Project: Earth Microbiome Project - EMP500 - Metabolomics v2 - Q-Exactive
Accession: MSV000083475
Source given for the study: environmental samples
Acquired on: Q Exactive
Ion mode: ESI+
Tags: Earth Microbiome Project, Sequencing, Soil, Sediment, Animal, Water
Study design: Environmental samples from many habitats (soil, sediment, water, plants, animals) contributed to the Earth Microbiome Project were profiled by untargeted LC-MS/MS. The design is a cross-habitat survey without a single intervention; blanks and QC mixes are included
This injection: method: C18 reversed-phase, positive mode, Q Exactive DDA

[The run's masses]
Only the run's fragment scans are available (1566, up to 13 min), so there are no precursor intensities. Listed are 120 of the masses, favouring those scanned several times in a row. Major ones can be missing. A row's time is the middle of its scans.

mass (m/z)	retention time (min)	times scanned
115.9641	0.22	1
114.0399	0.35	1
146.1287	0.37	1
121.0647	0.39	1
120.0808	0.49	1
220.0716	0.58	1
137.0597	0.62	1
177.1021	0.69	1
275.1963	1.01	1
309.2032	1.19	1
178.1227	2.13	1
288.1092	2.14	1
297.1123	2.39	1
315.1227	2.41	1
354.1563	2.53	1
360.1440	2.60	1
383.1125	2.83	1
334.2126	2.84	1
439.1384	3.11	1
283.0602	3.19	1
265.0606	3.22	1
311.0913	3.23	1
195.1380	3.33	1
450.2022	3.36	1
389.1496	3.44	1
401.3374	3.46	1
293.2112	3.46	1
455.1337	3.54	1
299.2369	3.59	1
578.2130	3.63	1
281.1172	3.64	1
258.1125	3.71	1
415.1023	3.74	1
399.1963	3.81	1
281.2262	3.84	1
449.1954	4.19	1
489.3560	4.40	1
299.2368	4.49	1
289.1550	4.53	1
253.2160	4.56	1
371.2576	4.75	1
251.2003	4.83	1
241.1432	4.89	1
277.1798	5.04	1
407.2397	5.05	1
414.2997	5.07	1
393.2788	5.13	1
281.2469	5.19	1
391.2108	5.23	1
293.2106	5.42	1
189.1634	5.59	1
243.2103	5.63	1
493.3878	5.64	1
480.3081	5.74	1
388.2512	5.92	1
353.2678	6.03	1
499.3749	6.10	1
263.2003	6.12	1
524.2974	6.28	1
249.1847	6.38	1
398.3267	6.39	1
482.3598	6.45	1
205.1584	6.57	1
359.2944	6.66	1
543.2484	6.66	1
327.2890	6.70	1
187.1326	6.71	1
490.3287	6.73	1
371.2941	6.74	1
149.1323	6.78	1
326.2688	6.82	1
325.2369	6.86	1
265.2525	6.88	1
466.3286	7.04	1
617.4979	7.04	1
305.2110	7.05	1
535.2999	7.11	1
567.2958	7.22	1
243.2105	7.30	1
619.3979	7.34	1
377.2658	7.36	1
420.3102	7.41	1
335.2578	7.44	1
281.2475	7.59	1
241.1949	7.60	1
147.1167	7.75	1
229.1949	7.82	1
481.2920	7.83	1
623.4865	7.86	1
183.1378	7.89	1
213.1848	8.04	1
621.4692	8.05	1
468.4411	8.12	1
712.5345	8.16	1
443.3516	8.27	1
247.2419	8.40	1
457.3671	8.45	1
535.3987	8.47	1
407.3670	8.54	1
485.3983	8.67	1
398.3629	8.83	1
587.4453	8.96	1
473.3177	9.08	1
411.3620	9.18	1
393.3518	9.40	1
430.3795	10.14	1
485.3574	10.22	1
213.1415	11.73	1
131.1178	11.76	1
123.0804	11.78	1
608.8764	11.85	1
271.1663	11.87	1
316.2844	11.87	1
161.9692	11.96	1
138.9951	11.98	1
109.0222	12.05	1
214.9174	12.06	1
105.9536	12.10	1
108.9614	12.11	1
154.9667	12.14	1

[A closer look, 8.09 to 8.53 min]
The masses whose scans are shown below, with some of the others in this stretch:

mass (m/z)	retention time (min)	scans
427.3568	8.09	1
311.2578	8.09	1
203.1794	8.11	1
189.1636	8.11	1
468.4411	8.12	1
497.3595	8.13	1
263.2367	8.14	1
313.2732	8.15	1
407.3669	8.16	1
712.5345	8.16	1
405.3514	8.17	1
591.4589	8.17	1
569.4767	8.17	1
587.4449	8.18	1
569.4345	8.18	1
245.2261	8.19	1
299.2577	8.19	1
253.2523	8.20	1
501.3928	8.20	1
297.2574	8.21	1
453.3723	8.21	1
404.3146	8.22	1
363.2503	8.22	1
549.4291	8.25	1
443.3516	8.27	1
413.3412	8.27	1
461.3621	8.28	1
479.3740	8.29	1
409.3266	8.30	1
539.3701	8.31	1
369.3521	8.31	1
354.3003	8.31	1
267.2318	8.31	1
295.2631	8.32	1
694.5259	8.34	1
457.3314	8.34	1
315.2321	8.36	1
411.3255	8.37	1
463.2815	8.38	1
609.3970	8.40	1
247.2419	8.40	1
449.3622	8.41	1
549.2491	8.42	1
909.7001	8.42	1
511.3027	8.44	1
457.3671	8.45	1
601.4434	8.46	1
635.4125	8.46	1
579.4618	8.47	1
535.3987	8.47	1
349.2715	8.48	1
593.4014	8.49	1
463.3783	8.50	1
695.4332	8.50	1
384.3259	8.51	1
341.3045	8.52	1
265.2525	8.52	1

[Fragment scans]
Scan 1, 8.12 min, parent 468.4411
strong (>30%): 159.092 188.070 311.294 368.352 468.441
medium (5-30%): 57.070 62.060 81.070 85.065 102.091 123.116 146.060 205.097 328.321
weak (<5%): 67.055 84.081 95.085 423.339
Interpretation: Likely formula C29H57NO3 ([M+H]+, ion C29H58NO3+). Confidence 0.78.
Fragment ions:
  m/z 57.070 C4H9+
  m/z 62.060 C2H8NO+
  m/z 67.055 C5H7+
  m/z 81.070 C6H9+
  m/z 84.081 C5H10N+
  m/z 85.065 C5H9O+
  m/z 95.085 C7H11+
  m/z 102.091 C5H12NO+
  m/z 311.294 C20H39O2+
  m/z 328.321 C20H42NO2+
  m/z 368.352 C23H46NO2+
  m/z 468.441 precursor
Ranked candidates for C29H57NO3 [M+H]+:
  0.48 CCCCCCCCCCCCCCCCCC(=O)OCCN1C(C)(C)CC(O)CC1(C)C
  0.52 not listed

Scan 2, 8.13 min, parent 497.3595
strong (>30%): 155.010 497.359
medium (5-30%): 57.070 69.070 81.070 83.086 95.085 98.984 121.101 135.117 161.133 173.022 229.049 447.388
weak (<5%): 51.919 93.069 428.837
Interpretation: Ion formula probably C25H54O7P+. Confidence 0.67.
Fragment ions:
  m/z 57.070 C4H9+
  m/z 69.070 C5H9+
  m/z 81.070 C6H9+
  m/z 83.086 C6H11+
  m/z 93.069 C7H9+
  m/z 95.085 C7H11+
  m/z 98.984 H4O4P+
  m/z 155.010 C3H8O5P+
  m/z 161.133 C12H17+
  m/z 173.022 C3H10O6P+
  m/z 497.359 precursor
Ranked candidates for C25H53O7P [M+H]+:
  0.11 CCCCCCCCCCCCCCCCCCCCC(O)COCC(O)COP(=O)(O)O (in silico)
  0.03 CCCCCCCCCCCCCCCCCCCCC(O)COP(=O)(O)OCC(O)CO (in silico)
  0.86 not listed

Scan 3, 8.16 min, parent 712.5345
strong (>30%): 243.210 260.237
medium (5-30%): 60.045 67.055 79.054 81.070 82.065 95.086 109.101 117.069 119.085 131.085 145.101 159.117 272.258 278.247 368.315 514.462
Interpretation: A weak lead: HexCer 34:3;O3, C40H73NO9, [M+H]+. Confidence 0.66.
Fragment ions:
  m/z 60.045 C2H6NO+
  m/z 67.055 C5H7+
  m/z 79.054 C6H7+
  m/z 81.070 C6H9+
  m/z 82.065 C5H8N+
  m/z 95.086 C7H11+
  m/z 109.101 C8H13+
  m/z 117.069 C9H9+
  m/z 119.085 C9H11+
  m/z 131.085 C10H11+
  m/z 145.101 C11H13+
  m/z 159.117 C12H15+
  m/z 243.210 C18H27+
  m/z 260.237 C18H30N+
  m/z 272.258 C16H34NO2+
  m/z 278.247 C18H32NO+
  m/z 368.315 C22H42NO3+
  m/z 514.462 C34H60NO2+

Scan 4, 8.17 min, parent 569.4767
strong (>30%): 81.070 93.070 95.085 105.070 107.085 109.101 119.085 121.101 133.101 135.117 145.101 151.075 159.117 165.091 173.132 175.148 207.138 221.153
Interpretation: Best formula C34H64O6 as [M+H]+; not identified further.
Fragment ions:
  m/z 81.070 C6H9+
  m/z 93.070 C7H9+
  m/z 95.085 C7H11+
  m/z 105.070 C8H9+
  m/z 107.085 C8H11+
  m/z 109.101 C8H13+
  m/z 119.085 C9H11+
  m/z 145.101 C11H13+
  m/z 151.075 C9H11O2+
  m/z 159.117 C12H15+
  m/z 165.091 C10H13O2+
  m/z 173.132 C13H17+
  m/z 175.148 C13H19+
  m/z 207.138 C13H19O2+
  m/z 221.153 C14H21O2+

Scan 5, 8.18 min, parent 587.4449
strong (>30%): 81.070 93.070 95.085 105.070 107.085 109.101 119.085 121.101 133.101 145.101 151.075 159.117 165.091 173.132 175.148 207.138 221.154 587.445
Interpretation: Ion formula probably C40H59O3+. Another ion of the same compound would help confirm this. Confidence 0.87.
Fragment ions:
  m/z 81.070 C6H9+
  m/z 93.070 C7H9+
  m/z 95.085 C7H11+
  m/z 105.070 C8H9+
  m/z 107.085 C8H11+
  m/z 109.101 C8H13+
  m/z 119.085 C9H11+
  m/z 145.101 C11H13+
  m/z 151.075 C9H11O2+
  m/z 159.117 C12H15+
  m/z 165.091 C10H13O2+
  m/z 173.132 C13H17+
  m/z 175.148 C13H19+
  m/z 207.138 C13H19O2+
  m/z 221.154 C14H21O2+
  m/z 587.445 precursor

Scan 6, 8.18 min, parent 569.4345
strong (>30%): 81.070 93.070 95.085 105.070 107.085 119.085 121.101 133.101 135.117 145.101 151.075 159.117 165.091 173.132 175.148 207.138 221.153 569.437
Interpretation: [M+H]+ of C40H56O2; probably Zeaxanthin, CC(C=CC=C(C)C=CC1=C(C)CC(O)CC1(C)C)=CC=CC=C(C)C=CC=C(C)C=CC1=C(C)CC(O)CC1(C)C or a near isomer. Confidence 0.77. Class: Prenol lipids.
Fragment ions:
  m/z 81.070 C6H9+
  m/z 93.070 C7H9+
  m/z 95.085 C7H11+
  m/z 105.070 C8H9+
  m/z 107.085 C8H11+
  m/z 119.085 C9H11+
  m/z 145.101 C11H13+
  m/z 151.075 C9H11O2+
  m/z 159.117 C12H15+
  m/z 165.091 C10H13O2+
  m/z 173.132 C13H17+
  m/z 175.148 C13H19+
  m/z 207.138 C13H19O2+
  m/z 221.153 C14H21O2+
  m/z 569.437 precursor
Ranked candidates for C40H56O2 [M+H]+:
  0.42 Zeaxanthin, CC(C=CC=C(C)C=CC1=C(C)CC(O)CC1(C)C)=CC=CC=C(C)C=CC=C(C)C=CC1=C(C)CC(O)CC1(C)C
  0.03 Isozeaxanthin, CC(C=CC=C(C)C=CC1=C(C)C(O)CCC1(C)C)=CC=CC=C(C)C=CC=C(C)C=CC1=C(C)C(O)CCC1(C)C
  0.55 not listed

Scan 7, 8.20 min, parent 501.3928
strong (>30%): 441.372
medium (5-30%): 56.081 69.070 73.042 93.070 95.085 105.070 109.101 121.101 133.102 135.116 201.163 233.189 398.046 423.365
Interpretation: The ion is C32H53O4+. Confidence 1.00.
Fragment ions:
  m/z 69.070 C5H9+
  m/z 93.070 C7H9+
  m/z 95.085 C7H11+
  m/z 105.070 C8H9+
  m/z 109.101 C8H13+
  m/z 201.163 C15H21+
  m/z 233.189 C16H25O+
  m/z 441.372 C30H49O2+

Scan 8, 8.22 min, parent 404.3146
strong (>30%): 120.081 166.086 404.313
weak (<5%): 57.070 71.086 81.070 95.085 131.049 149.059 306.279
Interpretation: [M+H]+ of C25H41NO3; probably Phe-C16:0, CCCCCCCCCCCCCCCC(=O)NC(Cc1ccccc1)C(=O)O or a near isomer. Confidence 0.83. Class: Carboxylic acids and derivatives.
Fragment ions:
  m/z 120.081 C8H10N+
  m/z 166.086 C9H12NO2+
  m/z 306.279 C20H36NO+
  m/z 404.313 precursor

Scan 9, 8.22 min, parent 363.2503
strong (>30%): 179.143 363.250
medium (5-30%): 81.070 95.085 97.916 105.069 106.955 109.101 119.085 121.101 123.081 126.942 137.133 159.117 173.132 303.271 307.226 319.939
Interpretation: Ion formula probably C20H36NaO4+. Another ion of the same compound would help confirm this. Confidence 0.88.
Fragment ions:
  m/z 81.070 C6H9+
  m/z 95.085 C7H11+
  m/z 105.069 C8H9+
  m/z 109.101 C8H13+
  m/z 119.085 C9H11+
  m/z 123.081 C8H11O+
  m/z 137.133 C10H17+
  m/z 159.117 C12H15+
  m/z 173.132 C13H17+
  m/z 179.143 C12H19O+
  m/z 307.226 C19H31O3+
  m/z 363.250 precursor

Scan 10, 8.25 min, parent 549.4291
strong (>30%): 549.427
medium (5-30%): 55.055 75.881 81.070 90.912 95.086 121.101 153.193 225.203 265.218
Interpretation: Ion formula probably C37H57O3+. Confidence 0.50.
Fragment ions:
  m/z 55.055 C4H7+
  m/z 81.070 C6H9+
  m/z 95.086 C7H11+
  m/z 549.427 precursor

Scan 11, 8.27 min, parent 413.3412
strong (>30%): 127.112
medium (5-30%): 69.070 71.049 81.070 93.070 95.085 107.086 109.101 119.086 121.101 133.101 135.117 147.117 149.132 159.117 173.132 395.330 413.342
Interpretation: The ion is C28H45O2+. A better scan would help confirm this. Confidence 0.96.
Fragment ions:
  m/z 69.070 C5H9+
  m/z 71.049 C4H7O+
  m/z 81.070 C6H9+
  m/z 93.070 C7H9+
  m/z 95.085 C7H11+
  m/z 107.086 C8H11+
  m/z 109.101 C8H13+
  m/z 119.086 C9H11+
  m/z 127.112 C8H15O+
  m/z 159.117 C12H15+
  m/z 173.132 C13H17+
  m/z 395.330 C28H43O+
  m/z 413.342 precursor

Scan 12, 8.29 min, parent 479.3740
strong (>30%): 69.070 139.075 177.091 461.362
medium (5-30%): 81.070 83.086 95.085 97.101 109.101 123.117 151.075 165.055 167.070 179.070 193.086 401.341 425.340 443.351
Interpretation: The ion is C29H51O5+. Confidence 0.98.
Fragment ions:
  m/z 69.070 C5H9+
  m/z 81.070 C6H9+
  m/z 83.086 C6H11+
  m/z 95.085 C7H11+
  m/z 97.101 C7H13+
  m/z 109.101 C8H13+
  m/z 139.075 C8H11O2+
  m/z 151.075 C9H11O2+
  m/z 165.055 C9H9O3+
  m/z 167.070 C9H11O3+
  m/z 177.091 C11H13O2+
  m/z 179.070 C10H11O3+
  m/z 193.086 C11H13O3+
  m/z 401.341 C27H45O2+
  m/z 425.340 C29H45O2+
  m/z 443.351 C29H47O3+
  m/z 461.362 C29H49O4+

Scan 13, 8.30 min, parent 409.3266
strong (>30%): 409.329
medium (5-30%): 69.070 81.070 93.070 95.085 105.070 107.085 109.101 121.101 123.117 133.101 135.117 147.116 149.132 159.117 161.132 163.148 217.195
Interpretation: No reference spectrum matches. Tentative formulas, best first: C20H45N2O6+ 0.15. By mass alone: 163.148 C12H19+, 161.132 C12H17+, 159.117 C12H15+, 109.101 C8H13+, 107.085 C8H11+, 105.070 C8H9+, 95.085 C7H11+, 93.070 C7H9+, 81.070 C6H9+, 69.070 C5H9+.

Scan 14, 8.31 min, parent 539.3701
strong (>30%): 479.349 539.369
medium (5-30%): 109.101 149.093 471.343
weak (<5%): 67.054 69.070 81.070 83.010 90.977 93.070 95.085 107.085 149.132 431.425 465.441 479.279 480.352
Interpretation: Likely formula C32H52O5 ([M+Na]+, ion C32H52NaO5+). Confidence 0.94.
Fragment ions:
  m/z 81.070 C6H9+
  m/z 83.010 C2H4NaO2+
  m/z 95.085 C7H11+
  m/z 107.085 C8H11+
  m/z 109.101 C8H13+
  m/z 149.093 C8H14NaO+
  m/z 471.343 C28H48NaO4+
  m/z 479.349 C30H48NaO3+
  m/z 539.369 precursor

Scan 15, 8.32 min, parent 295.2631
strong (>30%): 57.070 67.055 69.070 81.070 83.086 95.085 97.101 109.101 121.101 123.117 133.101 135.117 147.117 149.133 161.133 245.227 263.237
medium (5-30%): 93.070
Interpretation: A weak lead: FA 18:1;O methyl ester, C19H36O3, [M+H-H2O]+. Confidence 0.66.
Fragment ions:
  m/z 57.070 C4H9+
  m/z 67.055 C5H7+
  m/z 69.070 C5H9+
  m/z 81.070 C6H9+
  m/z 83.086 C6H11+
  m/z 93.070 C7H9+
  m/z 95.085 C7H11+
  m/z 97.101 C7H13+
  m/z 109.101 C8H13+
  m/z 161.133 C12H17+
  m/z 245.227 C18H29+
  m/z 263.237 C18H31O+

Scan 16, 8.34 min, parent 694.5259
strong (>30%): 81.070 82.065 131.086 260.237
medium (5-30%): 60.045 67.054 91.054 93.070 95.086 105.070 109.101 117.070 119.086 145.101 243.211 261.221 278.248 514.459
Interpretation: [M+H]+ of HexCer 34:4;O2, C40H71NO8. Confidence 0.91.
Fragment ions:
  m/z 60.045 C2H6NO+
  m/z 67.054 C5H7+
  m/z 81.070 C6H9+
  m/z 82.065 C5H8N+
  m/z 91.054 C7H7+
  m/z 93.070 C7H9+
  m/z 95.086 C7H11+
  m/z 105.070 C8H9+
  m/z 109.101 C8H13+
  m/z 117.070 C9H9+
  m/z 119.086 C9H11+
  m/z 131.086 C10H11+
  m/z 145.101 C11H13+
  m/z 243.211 C18H27+
  m/z 260.237 C18H30N+
  m/z 261.221 C18H29O+
  m/z 278.248 C18H32NO+

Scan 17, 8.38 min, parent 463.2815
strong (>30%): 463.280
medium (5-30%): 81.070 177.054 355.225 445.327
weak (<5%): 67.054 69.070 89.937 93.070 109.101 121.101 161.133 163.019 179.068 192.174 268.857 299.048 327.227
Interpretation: Ion formula probably C28H40NaO4+. A better scan would help confirm this. Confidence 0.69.
Fragment ions:
  m/z 67.054 C5H7+
  m/z 69.070 C5H9+
  m/z 81.070 C6H9+
  m/z 93.070 C7H9+
  m/z 109.101 C8H13+
  m/z 161.133 C12H17+
  m/z 177.054 C10H9O3+
  m/z 179.068 C8H12NaO3+
  m/z 355.225 C21H32NaO3+
  m/z 463.280 precursor
Ranked candidates for C28H40O4 [M+Na]+:
  0.16 Jiangxienone, CC(C)C(C)C=CC(C)C1CCC2C(=CC(=O)OC3(C)CCC=CC3=O)C(=O)CCC21C
  0.03 CCCCCC=CCC1OC1C=CC(CC=CCCCC(=O)OC)OCc1ccccc1
  0.81 not listed

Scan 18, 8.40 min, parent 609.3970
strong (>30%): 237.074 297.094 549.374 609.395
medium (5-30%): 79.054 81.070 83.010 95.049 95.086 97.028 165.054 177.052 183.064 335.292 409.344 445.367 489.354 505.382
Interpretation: Ion formula probably C32H58NaO9+. Confidence 0.76.
Fragment ions:
  m/z 79.054 C6H7+
  m/z 81.070 C6H9+
  m/z 83.010 C2H4NaO2+
  m/z 95.049 C6H7O+
  m/z 95.086 C7H11+
  m/z 97.028 C5H5O2+
  m/z 165.054 C9H9O3+
  m/z 177.052 C8H10NaO3+
  m/z 183.064 C9H11O4+
  m/z 237.074 C10H14NaO5+
  m/z 297.094 C12H18NaO7+
  m/z 335.292 C20H40NaO2+
  m/z 409.344 C27H46NaO+
  m/z 445.367 C29H49O3+
  m/z 489.354 C28H50NaO5+
  m/z 549.374 C30H54NaO7+
  m/z 609.395 precursor

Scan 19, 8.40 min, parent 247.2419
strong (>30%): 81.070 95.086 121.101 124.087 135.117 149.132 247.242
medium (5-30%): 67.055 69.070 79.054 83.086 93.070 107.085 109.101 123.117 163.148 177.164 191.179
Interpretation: The ion is C18H31+. Confidence 1.00.
Fragment ions:
  m/z 67.055 C5H7+
  m/z 69.070 C5H9+
  m/z 79.054 C6H7+
  m/z 81.070 C6H9+
  m/z 83.086 C6H11+
  m/z 93.070 C7H9+
  m/z 95.086 C7H11+
  m/z 107.085 C8H11+
  m/z 109.101 C8H13+
  m/z 163.148 C12H19+
  m/z 177.164 C13H21+
  m/z 191.179 C14H23+
  m/z 247.242 precursor

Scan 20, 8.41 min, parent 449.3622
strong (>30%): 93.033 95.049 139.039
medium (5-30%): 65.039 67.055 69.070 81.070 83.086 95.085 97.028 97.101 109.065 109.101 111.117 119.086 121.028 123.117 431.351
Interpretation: Ion formula probably C28H49O4+. Confidence 0.75.
Fragment ions:
  m/z 65.039 C5H5+
  m/z 67.055 C5H7+
  m/z 69.070 C5H9+
  m/z 81.070 C6H9+
  m/z 83.086 C6H11+
  m/z 93.033 C6H5O+
  m/z 95.049 C6H7O+
  m/z 95.085 C7H11+
  m/z 97.028 C5H5O2+
  m/z 97.101 C7H13+
  m/z 109.065 C7H9O+
  m/z 109.101 C8H13+
  m/z 111.117 C8H15+
  m/z 119.086 C9H11+
  m/z 121.028 C7H5O2+
  m/z 139.039 C7H7O3+
  m/z 431.351 C28H47O3+

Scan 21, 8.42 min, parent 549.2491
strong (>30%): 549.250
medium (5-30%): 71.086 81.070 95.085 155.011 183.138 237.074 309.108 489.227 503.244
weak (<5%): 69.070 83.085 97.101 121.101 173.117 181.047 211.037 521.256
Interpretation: Likely formula C33H32N4O4 ([M+H]+, ion C33H33N4O4+). A better scan would help confirm this. Confidence 0.84.
Fragment ions:
  m/z 69.070 C5H9+
  m/z 71.086 C5H11+
  m/z 81.070 C6H9+
  m/z 83.085 C6H11+
  m/z 95.085 C7H11+
  m/z 97.101 C7H13+
  m/z 173.117 C9H17O3+
  m/z 183.138 C11H19O2+
  m/z 237.074 C10H11N3O4+•
  m/z 489.227 C31H29N4O2+
  m/z 503.244 C32H31N4O2+
  m/z 521.256 C32H33N4O3+
  m/z 549.250 precursor
Ranked candidates for C33H32N4O4 [M+H]+:
  0.29 C=Cc1c(C)c2cc3nc4c5c6nc(cc7[nH]c(cc1[nH]2)c(C)c7CC)C(C)=C6C(=O)OC5(O)C(=O)CCC4C3C
  0.03 C=CC1=C(C)c2cc3[nH]c(c4c5[nH]c(cc6nc(cc1n2)C(C)=C6CC)c(C)c5C(=O)OC4=O)C(CCC=O)C3C (in silico)
  0.68 not listed

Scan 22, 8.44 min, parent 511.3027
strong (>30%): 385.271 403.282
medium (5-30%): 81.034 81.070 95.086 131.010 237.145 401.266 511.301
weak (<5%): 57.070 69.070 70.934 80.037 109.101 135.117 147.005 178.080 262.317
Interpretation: Ion formula probably C29H44NaO6+. Another ion of the same compound would help confirm this. Confidence 0.89.
Fragment ions:
  m/z 81.034 C5H5O+
  m/z 81.070 C6H9+
  m/z 95.086 C7H11+
  m/z 109.101 C8H13+
  m/z 131.010 C6H4NaO2+
  m/z 237.145 C12H22NaO3+
  m/z 385.271 C23H38NaO3+
  m/z 401.266 C23H38NaO4+
  m/z 403.282 C23H40NaO4+
  m/z 511.301 precursor

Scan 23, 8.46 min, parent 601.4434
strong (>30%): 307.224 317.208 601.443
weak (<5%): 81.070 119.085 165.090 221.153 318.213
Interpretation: Ion formula probably C35H62NaO6+.
Fragment ions:
  m/z 221.153 C14H21O2+
  m/z 307.224 C17H32NaO3+
  m/z 317.208 C18H30NaO3+
  m/z 601.443 precursor

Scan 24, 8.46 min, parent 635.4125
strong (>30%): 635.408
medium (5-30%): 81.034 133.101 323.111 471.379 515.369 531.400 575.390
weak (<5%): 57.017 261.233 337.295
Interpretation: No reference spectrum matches. No confident formula. Neutral losses: C2H4O2 to 575.390. By mass alone: 81.034 C5H5O+.

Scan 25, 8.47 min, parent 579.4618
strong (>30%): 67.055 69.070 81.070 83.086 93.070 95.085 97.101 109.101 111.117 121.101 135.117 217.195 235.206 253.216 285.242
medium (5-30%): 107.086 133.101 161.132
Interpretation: Ion formula probably C35H63O6+. Confidence 0.76.
Fragment ions:
  m/z 67.055 C5H7+
  m/z 69.070 C5H9+
  m/z 81.070 C6H9+
  m/z 83.086 C6H11+
  m/z 93.070 C7H9+
  m/z 95.085 C7H11+
  m/z 97.101 C7H13+
  m/z 107.086 C8H11+
  m/z 109.101 C8H13+
  m/z 111.117 C8H15+
  m/z 161.132 C12H17+
  m/z 217.195 C16H25+
  m/z 235.206 C16H27O+
  m/z 253.216 C16H29O2+
  m/z 285.242 C17H33O3+

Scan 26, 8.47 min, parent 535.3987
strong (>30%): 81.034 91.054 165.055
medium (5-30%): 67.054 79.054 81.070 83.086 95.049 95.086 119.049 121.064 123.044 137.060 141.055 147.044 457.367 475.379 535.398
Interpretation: Ion formula probably C32H55O6+. Confidence 0.80.
Fragment ions:
  m/z 67.054 C5H7+
  m/z 79.054 C6H7+
  m/z 81.034 C5H5O+
  m/z 81.070 C6H9+
  m/z 83.086 C6H11+
  m/z 91.054 C7H7+
  m/z 95.049 C6H7O+
  m/z 95.086 C7H11+
  m/z 119.049 C8H7O+
  m/z 121.064 C8H9O+
  m/z 123.044 C7H7O2+
  m/z 137.060 C8H9O2+
  m/z 141.055 C7H9O3+
  m/z 147.044 C9H7O2+
  m/z 165.055 C9H9O3+
  m/z 457.367 C30H49O3+
  m/z 475.379 C30H51O4+
  m/z 535.398 precursor

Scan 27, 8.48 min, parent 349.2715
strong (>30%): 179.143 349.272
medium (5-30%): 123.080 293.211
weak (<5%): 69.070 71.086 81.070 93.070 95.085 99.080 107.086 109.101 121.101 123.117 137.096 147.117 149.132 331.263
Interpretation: Ion formula probably C22H37O3+. Confidence 0.77.
Fragment ions:
  m/z 69.070 C5H9+
  m/z 71.086 C5H11+
  m/z 81.070 C6H9+
  m/z 93.070 C7H9+
  m/z 95.085 C7H11+
  m/z 99.080 C6H11O+
  m/z 107.086 C8H11+
  m/z 109.101 C8H13+
  m/z 123.080 C8H11O+
  m/z 137.096 C9H13O+
  m/z 179.143 C12H19O+
  m/z 293.211 C18H29O3+
  m/z 331.263 C22H35O2+
  m/z 349.272 precursor
Ranked candidates for C22H36O3 [M+H]+:
  0.09 CCCC=Cc1oc(CCCCCCCCCCC(=O)O)c(C)c1C
  0.07 12,15-Epoxy-13,14-dimethyleicosa-10,12,14-trienoic acid, CCCCCc1oc(C=CCCCCCCCCC(=O)O)c(C)c1C
  0.84 not listed

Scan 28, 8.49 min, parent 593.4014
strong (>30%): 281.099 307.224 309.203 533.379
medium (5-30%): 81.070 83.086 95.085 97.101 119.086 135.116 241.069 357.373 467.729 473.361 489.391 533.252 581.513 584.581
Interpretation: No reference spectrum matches. Tentative formulas, best first: C32H58NaO8+ 0.12. Neutral losses: C2H4O2 to 533.379. By mass alone: 97.101 C7H13+, 95.085 C7H11+, 83.086 C6H11+, 81.070 C6H9+.

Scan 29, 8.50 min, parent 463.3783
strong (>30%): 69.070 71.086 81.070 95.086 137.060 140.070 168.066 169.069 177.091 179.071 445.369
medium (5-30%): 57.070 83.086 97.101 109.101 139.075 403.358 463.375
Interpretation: Likely formula C29H50O4 ([M+H]+, ion C29H51O4+). Confidence 0.83.
Fragment ions:
  m/z 57.070 C4H9+
  m/z 69.070 C5H9+
  m/z 71.086 C5H11+
  m/z 81.070 C6H9+
  m/z 83.086 C6H11+
  m/z 95.086 C7H11+
  m/z 97.101 C7H13+
  m/z 109.101 C8H13+
  m/z 137.060 C8H9O2+
  m/z 139.075 C8H11O2+
  m/z 177.091 C11H13O2+
  m/z 179.071 C10H11O3+
  m/z 403.358 C27H47O2+
  m/z 463.375 precursor
Ranked candidates for C29H50O4 [M+H]+:
  0.12 CC1=C(C)C(=O)C2(CCC(C)(O)CCCC(C)CCCC(C)CCCC(C)C)OC2(C)C1=O
  0.08 Alpha-Tocospiro A, CC(=O)C1(O)C(C)=C(C)C(=O)C12CCC(C)(CCCC(C)CCCC(C)CCCC(C)C)O2
  0.08 CC1=C(CCC(C)(O)CCCC(C)CCCC(C)CCCC(C)C)C(=O)C2(C)OC2(C)C1=O
  0.06 CC(=O)C12OC(C)(CCCC(C)CCCC(C)CCCC(C)C)CCC1(O)C(=O)C(C)=C2C
  0.04 CC1=C(C)C(=O)C2(CCC(C)(CCCC(C)CCCC(C)CCCC(C)C)O2)C(C)(O)C1=O
  0.62 not listed

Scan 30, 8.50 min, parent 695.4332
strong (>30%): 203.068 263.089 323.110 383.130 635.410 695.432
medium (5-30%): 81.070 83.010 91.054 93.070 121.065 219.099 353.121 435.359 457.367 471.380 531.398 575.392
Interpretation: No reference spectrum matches. No confident formula. By mass alone: 121.065 C8H9O+, 93.070 C7H9+, 91.054 C7H7+, 81.070 C6H9+.

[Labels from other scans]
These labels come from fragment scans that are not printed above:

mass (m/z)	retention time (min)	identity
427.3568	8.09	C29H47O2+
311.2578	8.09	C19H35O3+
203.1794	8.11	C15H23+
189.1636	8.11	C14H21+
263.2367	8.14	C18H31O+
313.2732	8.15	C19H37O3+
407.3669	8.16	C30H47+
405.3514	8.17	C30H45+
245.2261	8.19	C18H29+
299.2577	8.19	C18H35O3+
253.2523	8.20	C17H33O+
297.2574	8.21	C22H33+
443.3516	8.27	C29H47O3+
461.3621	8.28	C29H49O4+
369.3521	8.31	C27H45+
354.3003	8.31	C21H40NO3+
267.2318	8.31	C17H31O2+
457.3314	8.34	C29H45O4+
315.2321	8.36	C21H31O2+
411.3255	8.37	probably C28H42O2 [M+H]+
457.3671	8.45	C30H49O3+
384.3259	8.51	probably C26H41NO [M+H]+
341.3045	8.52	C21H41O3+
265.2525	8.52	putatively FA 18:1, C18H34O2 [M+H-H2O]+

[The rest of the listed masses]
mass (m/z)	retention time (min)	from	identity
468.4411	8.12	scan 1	probably C29H57NO3 [M+H]+
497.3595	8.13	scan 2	tentatively C25H54O7P+
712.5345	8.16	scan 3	tentatively HexCer 34:3;O3, C40H73NO9 [M+H]+
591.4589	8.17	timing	probably [M+Na]+ of the molecule that gives 569.4767 (C34H64O6)
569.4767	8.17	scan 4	probably C34H64O6 [M+H]+
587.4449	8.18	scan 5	tentatively C40H59O3+
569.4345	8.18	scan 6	likely Zeaxanthin or an isomer, C40H56O2 [M+H]+
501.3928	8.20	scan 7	C32H53O4+
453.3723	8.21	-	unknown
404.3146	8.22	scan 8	likely Phe-C16:0 or an isomer, C25H41NO3 [M+H]+
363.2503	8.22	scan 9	tentatively C20H36NaO4+
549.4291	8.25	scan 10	tentatively C37H57O3+
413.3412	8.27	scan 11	probably C28H45O2+
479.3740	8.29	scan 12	C29H51O5+
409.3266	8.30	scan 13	unknown
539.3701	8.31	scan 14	probably C32H52O5 [M+Na]+
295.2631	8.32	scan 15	tentatively FA 18:1;O methyl ester, C19H36O3 [M+H-H2O]+
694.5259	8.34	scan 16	HexCer 34:4;O2, C40H71NO8 [M+H]+
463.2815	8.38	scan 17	tentatively C28H40NaO4+
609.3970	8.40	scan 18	tentatively C32H58NaO9+
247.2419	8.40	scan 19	C18H31+
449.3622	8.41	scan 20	tentatively C28H49O4+
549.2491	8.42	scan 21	probably C33H32N4O4 [M+H]+
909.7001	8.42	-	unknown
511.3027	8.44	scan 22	tentatively C29H44NaO6+
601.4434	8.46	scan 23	tentatively C35H62NaO6+
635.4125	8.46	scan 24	unknown
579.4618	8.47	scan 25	tentatively C35H63O6+
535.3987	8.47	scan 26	tentatively C32H55O6+
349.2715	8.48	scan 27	tentatively C22H37O3+
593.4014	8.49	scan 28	unknown
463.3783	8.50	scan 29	probably C29H50O4 [M+H]+
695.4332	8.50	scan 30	unknown

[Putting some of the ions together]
- At 8.17 min, 2 masses probably come from one molecule, C34H64O6: 569.4767 [M+H]+ and 591.4589 [M+Na]+.